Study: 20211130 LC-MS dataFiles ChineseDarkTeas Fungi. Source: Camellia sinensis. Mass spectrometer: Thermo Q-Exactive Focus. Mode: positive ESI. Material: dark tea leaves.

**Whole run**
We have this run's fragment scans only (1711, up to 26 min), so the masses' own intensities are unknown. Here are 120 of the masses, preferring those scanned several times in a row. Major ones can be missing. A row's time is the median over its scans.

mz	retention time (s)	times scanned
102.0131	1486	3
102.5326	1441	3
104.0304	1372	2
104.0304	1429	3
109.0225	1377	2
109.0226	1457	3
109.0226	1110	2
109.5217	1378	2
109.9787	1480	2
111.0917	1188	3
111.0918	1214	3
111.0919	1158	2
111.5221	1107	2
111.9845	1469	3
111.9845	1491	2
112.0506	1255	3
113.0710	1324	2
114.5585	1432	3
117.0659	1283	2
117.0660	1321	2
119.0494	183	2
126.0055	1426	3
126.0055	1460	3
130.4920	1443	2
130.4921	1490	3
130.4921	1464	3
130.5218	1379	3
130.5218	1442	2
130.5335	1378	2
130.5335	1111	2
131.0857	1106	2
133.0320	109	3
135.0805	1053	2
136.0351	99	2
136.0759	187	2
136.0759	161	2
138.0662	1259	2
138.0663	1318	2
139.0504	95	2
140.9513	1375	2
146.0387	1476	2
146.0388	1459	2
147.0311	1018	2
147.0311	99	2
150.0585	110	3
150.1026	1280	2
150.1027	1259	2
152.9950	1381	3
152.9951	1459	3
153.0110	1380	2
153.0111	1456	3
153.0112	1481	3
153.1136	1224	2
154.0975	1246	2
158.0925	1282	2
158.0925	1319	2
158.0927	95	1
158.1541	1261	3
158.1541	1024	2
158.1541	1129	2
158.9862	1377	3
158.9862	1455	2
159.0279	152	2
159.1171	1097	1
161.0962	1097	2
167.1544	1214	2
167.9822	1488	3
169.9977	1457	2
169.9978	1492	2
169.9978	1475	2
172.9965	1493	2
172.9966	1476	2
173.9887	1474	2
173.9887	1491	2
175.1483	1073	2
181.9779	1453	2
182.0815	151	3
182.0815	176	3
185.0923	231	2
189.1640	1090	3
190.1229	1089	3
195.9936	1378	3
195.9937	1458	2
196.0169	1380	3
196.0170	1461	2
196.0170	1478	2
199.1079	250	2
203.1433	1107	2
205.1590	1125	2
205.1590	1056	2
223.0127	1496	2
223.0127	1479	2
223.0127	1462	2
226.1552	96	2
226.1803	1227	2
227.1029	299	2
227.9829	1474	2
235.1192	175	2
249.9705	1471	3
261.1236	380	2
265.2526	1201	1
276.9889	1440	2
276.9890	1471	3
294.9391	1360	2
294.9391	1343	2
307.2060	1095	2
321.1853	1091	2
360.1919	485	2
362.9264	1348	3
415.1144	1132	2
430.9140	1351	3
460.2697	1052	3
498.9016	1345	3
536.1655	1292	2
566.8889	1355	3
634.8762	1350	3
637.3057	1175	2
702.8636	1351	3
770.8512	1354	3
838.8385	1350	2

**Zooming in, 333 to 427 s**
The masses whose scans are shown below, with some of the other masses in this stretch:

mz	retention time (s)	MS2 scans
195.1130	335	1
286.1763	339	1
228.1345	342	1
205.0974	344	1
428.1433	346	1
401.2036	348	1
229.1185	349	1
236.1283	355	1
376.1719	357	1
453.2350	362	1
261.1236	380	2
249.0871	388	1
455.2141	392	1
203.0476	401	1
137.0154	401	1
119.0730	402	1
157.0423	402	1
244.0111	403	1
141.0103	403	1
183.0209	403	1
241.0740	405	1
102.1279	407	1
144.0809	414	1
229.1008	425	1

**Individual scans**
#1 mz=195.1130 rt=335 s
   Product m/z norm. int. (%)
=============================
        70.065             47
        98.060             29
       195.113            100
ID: Composition C10H15N2O2+; not identified further. (p = 0.98).
Peaks: 70.065 C4H8N+; 98.060 C5H8NO+ (C5H7NO lost); 195.113 precursor

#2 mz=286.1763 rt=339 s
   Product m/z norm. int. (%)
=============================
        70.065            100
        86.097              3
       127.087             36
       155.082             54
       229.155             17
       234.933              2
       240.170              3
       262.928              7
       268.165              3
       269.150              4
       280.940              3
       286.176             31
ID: Likely formula C13H23N3O4 ([M+H]+, ion C13H24N3O4+). (p = 0.97).
Peaks: 70.065 C4H8N+; 127.087 C6H11N2O+; 155.082 C7H11N2O2+; 229.155 C11H21N2O3+ (C2H3NO lost); 286.176 precursor
Possible structures for C13H23N3O4 [M+H]+ (probability): Gly-Pro-Ile, CCC(C)C(NC(=O)C1CCCN1C(=O)CN)C(=O)O 0.15; Gly-Pro-Leu, CC(C)CC(NC(=O)C1CCCN1C(=O)CN)C(=O)O 0.10; not listed 0.75

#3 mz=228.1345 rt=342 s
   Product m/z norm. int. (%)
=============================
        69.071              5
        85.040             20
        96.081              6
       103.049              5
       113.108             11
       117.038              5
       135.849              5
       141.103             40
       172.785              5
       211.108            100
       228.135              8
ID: Likely formula C10H17N3O3 ([M+H]+, ion C10H18N3O3+). (p = 0.88). Likely class: Carboxylic acids and derivatives.
Peaks: 69.071 C5H9+; 85.040 C3H5N2O+; 96.081 C6H10N+; 113.108 C6H13N2+; 141.103 C7H13N2O+ (C3H5NO2 lost); 211.108 C10H15N2O3+ (NH3 lost); 228.135 precursor
Possible structures for C10H17N3O3 [M+H]+ (probability): Cordycedipeptide A, CCC(C)C1NC(=O)C(CC(N)=O)NC1=O 0.39; CC(C)CC1NC(=O)C(CC(N)=O)NC1=O 0.20; not listed 0.41

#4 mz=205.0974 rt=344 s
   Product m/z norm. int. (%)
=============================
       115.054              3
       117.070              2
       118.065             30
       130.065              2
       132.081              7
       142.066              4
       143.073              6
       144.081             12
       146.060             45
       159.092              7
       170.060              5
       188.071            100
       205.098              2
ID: Level 2: Tryptophan | C11H12N2O2 | [M+H]+ | NC(Cc1c[nH]c2ccccc12)C(=O)O. Class: Organoheterocyclic compounds > Indoles and derivatives.
Peaks: 115.054 C9H7+ (C2H6N2O2 lost); 117.070 C9H9+ (C2H4N2O2 lost); 118.065 C8H8N+ (C3H5NO2 lost); 130.065 C9H8N+ indolylmethyl (quinolinium); 132.081 C9H10N+ (C2H3NO2 lost); 142.066 C10H8N+ (CH5NO2 lost); 144.081 C10H10N+ (CH3NO2 lost); 146.060 C9H8NO+ (C2H5NO lost); 159.092 C10H11N2+ tryptophan immonium; 170.060 C11H8NO+ (H2O + NH3 lost); 188.071 C11H10NO2+ (NH3 lost); 205.098 precursor

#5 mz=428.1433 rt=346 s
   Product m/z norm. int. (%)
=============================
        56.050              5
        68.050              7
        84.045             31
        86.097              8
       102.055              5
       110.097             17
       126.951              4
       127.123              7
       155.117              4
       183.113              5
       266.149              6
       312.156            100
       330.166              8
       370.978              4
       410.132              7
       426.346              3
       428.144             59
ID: Formula candidates: C19H23N3NaO7+ 0.68. Top candidate: [M+Na]+ of C19H23N3O7. Under C19H23N3NaO7+: fragment formulas: 410.132 C19H21N3NaO6+, 183.113 C9H15N2O2+, 155.117 C8H15N2O+, 127.123 C7H15N2+, 110.097 C7H12N+, 102.055 C4H8NO2+, 86.097 C5H12N+, 84.045 C4H6NO+, 68.050 C4H6N+, 56.050 C3H6N+.

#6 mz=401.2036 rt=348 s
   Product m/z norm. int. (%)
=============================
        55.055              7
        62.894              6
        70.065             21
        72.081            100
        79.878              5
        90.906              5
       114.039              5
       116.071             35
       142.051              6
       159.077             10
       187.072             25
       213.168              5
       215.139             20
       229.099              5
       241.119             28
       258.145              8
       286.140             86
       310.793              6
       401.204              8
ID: Likely formula C17H28N4O7 ([M+H]+, ion C17H29N4O7+). (p = 0.98).
Peaks: 55.055 C4H7+; 70.065 C4H8N+; 72.081 C4H10N+; 116.071 C5H10NO2+; 142.051 C6H8NO3+; 159.077 C6H11N2O3+; 187.072 C7H11N2O4+; 215.139 C10H19N2O3+; 241.119 C11H17N2O4+; 258.145 C11H20N3O4+; 286.140 C12H20N3O5+; 401.204 precursor

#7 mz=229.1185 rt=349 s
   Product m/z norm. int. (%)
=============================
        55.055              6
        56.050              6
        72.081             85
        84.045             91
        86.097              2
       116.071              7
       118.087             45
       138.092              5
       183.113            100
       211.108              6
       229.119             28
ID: Composition C10H17N2O4+; not identified further. (p = 1.00). Likely class: Carboxylic acids and derivatives.
Peaks: 55.055 C4H7+; 56.050 C3H6N+; 72.081 C4H10N+; 84.045 C4H6NO+; 116.071 C5H10NO2+; 118.087 C5H12NO2+; 138.092 C8H12NO+ (C2H5NO3 lost); 183.113 C9H15N2O2+ (CH2O2 lost); 211.108 C10H15N2O3+ (H2O lost); 229.119 precursor
Possible structures for C10H16N2O4 [M+H]+ (probability): Pyroglutamylvaline, CC(C)C(NC(=O)C1CCC(=O)N1)C(=O)O 0.29; 3-(3,6-dioxo-5-propan-2-ylpiperazin-2-yl)propanoic acid, CC(C)C1NC(=O)C(CCC(=O)O)NC1=O 0.07; not listed 0.64

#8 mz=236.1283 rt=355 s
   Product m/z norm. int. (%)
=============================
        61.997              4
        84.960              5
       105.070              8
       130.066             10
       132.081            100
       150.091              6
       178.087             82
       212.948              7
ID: Likely formula C13H17NO3 ([M+H]+, ion C13H18NO3+). (p = 0.98). Likely class: Carboxylic acids and derivatives.
Peaks: 105.070 C8H9+; 130.066 C9H8N+; 132.081 C9H10N+; 150.091 C9H12NO+ (C4H6O2 lost); 178.087 C10H12NO2+ (C3H6O lost)
Possible structures for C13H17NO3 [M+H]+ (probability): 2-(3-oxobutylamino)-3-phenylpropanoic acid, CC(=O)CCNC(Cc1ccccc1)C(=O)O 0.50; not listed 0.50

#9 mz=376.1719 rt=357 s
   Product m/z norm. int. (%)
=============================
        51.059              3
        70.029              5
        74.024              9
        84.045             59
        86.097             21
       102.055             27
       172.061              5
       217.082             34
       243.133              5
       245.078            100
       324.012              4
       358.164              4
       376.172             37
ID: Likely formula C15H25N3O8 ([M+H]+, ion C15H26N3O8+). (p = 0.92).
Peaks: 70.029 C3H4NO+; 74.024 C2H4NO2+; 84.045 C4H6NO+; 86.097 C5H12N+; 102.055 C4H8NO2+; 172.061 C7H10NO4+; 217.082 C8H13N2O5+; 245.078 C9H13N2O6+; 376.172 precursor
Possible structures for C15H25N3O8 [M+H]+ (probability): Asp-Glu-Ile, CCC(C)C(NC(=O)C(CCC(=O)O)NC(=O)C(N)CC(=O)O)C(=O)O 0.09; Asp-Glu-Leu, CC(C)CC(NC(=O)C(CCC(=O)O)NC(=O)C(N)CC(=O)O)C(=O)O 0.08; not listed 0.83

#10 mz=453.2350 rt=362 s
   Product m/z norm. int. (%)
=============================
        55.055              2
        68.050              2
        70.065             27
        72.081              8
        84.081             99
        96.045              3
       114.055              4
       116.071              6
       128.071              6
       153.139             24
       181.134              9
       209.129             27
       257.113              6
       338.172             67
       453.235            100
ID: Likely formula C21H32N4O7 ([M+H]+, ion C21H33N4O7+). (p = 0.88). Likely class: Polypeptides.
Peaks: 70.065 C4H8N+; 72.081 C4H10N+; 84.081 C5H10N+; 116.071 C5H10NO2+; 128.071 C6H10NO2+; 153.139 C9H17N2+; 181.134 C10H17N2O+; 209.129 C11H17N2O2+; 257.113 C11H17N2O5+; 338.172 C16H24N3O5+; 453.235 precursor

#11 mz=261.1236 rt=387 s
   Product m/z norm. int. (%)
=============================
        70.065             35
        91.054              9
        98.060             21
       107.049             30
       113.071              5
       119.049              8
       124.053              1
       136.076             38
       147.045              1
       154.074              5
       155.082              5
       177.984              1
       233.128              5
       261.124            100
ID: [M+H]+, C14H16N2O3, O=C1C(Cc2ccc(O)cc2)N=C(O)C2CCCN12, cyclo(tyrosyl-prolyl) [level 2]. (Organic acids and derivatives / Carboxylic acids and derivatives).
Peaks: 70.065 C4H8N+ pyrrolinium (proline/pyrrolidine immonium); 98.060 C5H8NO+; 107.049 C7H7O+ hydroxybenzyl; 113.071 C5H9N2O+; 119.049 C8H7O+; 136.076 C8H10NO+ tyrosine immonium; 147.045 C9H7O2+; 154.074 C7H10N2O2+•; 155.082 C7H11N2O2+; 261.124 precursor

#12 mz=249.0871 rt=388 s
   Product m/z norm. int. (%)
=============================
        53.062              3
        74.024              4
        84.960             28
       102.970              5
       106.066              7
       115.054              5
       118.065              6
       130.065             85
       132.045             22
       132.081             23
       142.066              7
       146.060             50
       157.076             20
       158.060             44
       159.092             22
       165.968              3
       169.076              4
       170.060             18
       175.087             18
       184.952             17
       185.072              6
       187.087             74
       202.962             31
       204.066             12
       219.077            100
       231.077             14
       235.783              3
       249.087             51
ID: Composition C12H13N2O4+; not identified further. (p = 0.99).
Peaks: 106.066 C7H8N+; 115.054 C9H7+; 118.065 C8H8N+; 130.065 C9H8N+; 132.045 C8H6NO+; 132.081 C9H10N+; 142.066 C10H8N+; 146.060 C9H8NO+; 157.076 C10H9N2+ (C2H4O4 lost); 158.060 C10H8NO+ (C2H5NO3 lost); 159.092 C10H11N2+ (C2H2O4 lost); 170.060 C11H8NO+ (CH5NO3 lost); 175.087 C10H11N2O+ (C2H2O3 lost); 185.072 C11H9N2O+ (CH2O2 + H2O lost); 187.087 C11H11N2O+ (CH2O3 lost); 204.066 C11H10NO3+ (CH3NO lost); 219.077 C11H11N2O3+ (CH2O lost); 231.077 C12H11N2O3+ (H2O lost); 249.087 precursor

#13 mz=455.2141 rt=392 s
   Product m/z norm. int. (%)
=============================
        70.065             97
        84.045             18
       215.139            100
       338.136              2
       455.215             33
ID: Composition C20H31N4O8+; not identified further. (p = 0.96).
Peaks: 70.065 C4H8N+; 84.045 C4H6NO+; 215.139 C10H19N2O3+; 455.215 precursor

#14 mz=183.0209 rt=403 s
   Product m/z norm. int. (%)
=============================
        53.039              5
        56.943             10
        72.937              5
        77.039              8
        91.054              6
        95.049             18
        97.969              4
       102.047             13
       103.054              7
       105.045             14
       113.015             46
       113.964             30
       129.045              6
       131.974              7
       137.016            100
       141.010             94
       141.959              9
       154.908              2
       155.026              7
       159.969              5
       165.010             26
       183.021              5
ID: Likely formula C9H7ClO2 ([M+H]+, ion C9H8ClO2+). (p = 0.70).
Peaks: 53.039 C4H5+; 77.039 C6H5+; 91.054 C7H7+ (C2HClO2 lost); 95.049 C6H7O+ (C3HClO lost); 102.047 C8H6+•; 103.054 C8H7+ (CHClO2 lost); 113.015 C6H6Cl+ (C3H2O2 lost); 137.016 C8H6Cl+ (CH2O2 lost); 141.010 C7H6ClO+ (C2H2O lost); 155.026 C8H8ClO+ (CO lost); 165.010 C9H6ClO+ (H2O lost); 183.021 precursor
Possible structures for C9H7ClO2 [M+H]+ (probability): 4-(2-chlorophenyl)oxetan-2-one, O=C1CC(c2ccccc2Cl)O1 0.07; O=C1CC(c2ccc(Cl)cc2)O1 (in silico) 0.06; not listed 0.87

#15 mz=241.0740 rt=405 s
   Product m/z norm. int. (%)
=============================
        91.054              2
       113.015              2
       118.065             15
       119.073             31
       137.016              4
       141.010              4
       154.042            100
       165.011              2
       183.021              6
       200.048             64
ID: Composition C11H14ClN2O2+; not identified further. (p = 0.99). Likely class: Carboxylic acids and derivatives.
Peaks: 118.065 C8H8N+; 119.073 C8H9N+•; 137.016 C8H6Cl+; 154.042 C8H9ClN+ (C3H5NO2 lost); 183.021 C9H8ClO2+ (C2H6N2 lost); 200.048 C9H11ClNO2+ (C2H3N lost)

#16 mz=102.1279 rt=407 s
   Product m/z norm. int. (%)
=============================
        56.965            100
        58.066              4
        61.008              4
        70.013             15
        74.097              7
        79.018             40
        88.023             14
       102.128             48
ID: Best ion formula, uncertain: C6H16N+. The call may need more than this one scan. Some main peaks are unassigned, so the spectrum may be mixed.

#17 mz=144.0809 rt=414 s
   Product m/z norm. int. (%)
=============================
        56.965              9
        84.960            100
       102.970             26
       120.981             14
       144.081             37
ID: Best ion formula, uncertain: C10H10N+. Some main peaks are unassigned, so the spectrum may be mixed.

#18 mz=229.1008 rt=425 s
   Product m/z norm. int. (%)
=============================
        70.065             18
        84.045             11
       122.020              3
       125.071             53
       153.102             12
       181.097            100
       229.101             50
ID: Composition C10H17N2O2S+; not identified further. (p = 1.00).
Peaks: 70.065 C4H8N+; 84.045 C4H6NO+; 125.071 C6H9N2O+; 153.102 C8H13N2O+ (C2H4OS lost); 181.097 C9H13N2O2+ (CH4S lost); 229.101 precursor

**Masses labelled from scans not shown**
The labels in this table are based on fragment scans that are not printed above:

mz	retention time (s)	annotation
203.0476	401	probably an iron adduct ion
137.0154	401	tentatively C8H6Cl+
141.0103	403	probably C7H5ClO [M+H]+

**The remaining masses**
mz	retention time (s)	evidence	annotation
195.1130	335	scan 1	C10H15N2O2+
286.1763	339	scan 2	probably C13H23N3O4 [M+H]+
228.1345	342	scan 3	probably C10H17N3O3 [M+H]+
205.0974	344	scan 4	putatively Tryptophan, C11H12N2O2 [M+H]+
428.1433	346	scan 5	unassigned
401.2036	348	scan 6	probably C17H28N4O7 [M+H]+
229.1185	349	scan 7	C10H17N2O4+
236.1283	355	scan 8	probably C13H17NO3 [M+H]+
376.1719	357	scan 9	probably C15H25N3O8 [M+H]+
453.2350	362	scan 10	probably C21H32N4O7 [M+H]+
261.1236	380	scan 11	putatively cyclo(tyrosyl-prolyl), C14H16N2O3 [M+H]+
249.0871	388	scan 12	C12H13N2O4+
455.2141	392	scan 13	C20H31N4O8+
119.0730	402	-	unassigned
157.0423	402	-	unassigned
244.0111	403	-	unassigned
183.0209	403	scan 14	probably C9H7ClO2 [M+H]+
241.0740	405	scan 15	C11H14ClN2O2+
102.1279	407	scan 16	tentatively C6H16N+ (the spectrum may be mixed)
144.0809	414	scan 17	tentatively C10H10N+ (the spectrum may be mixed)
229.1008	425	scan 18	C10H17N2O2S+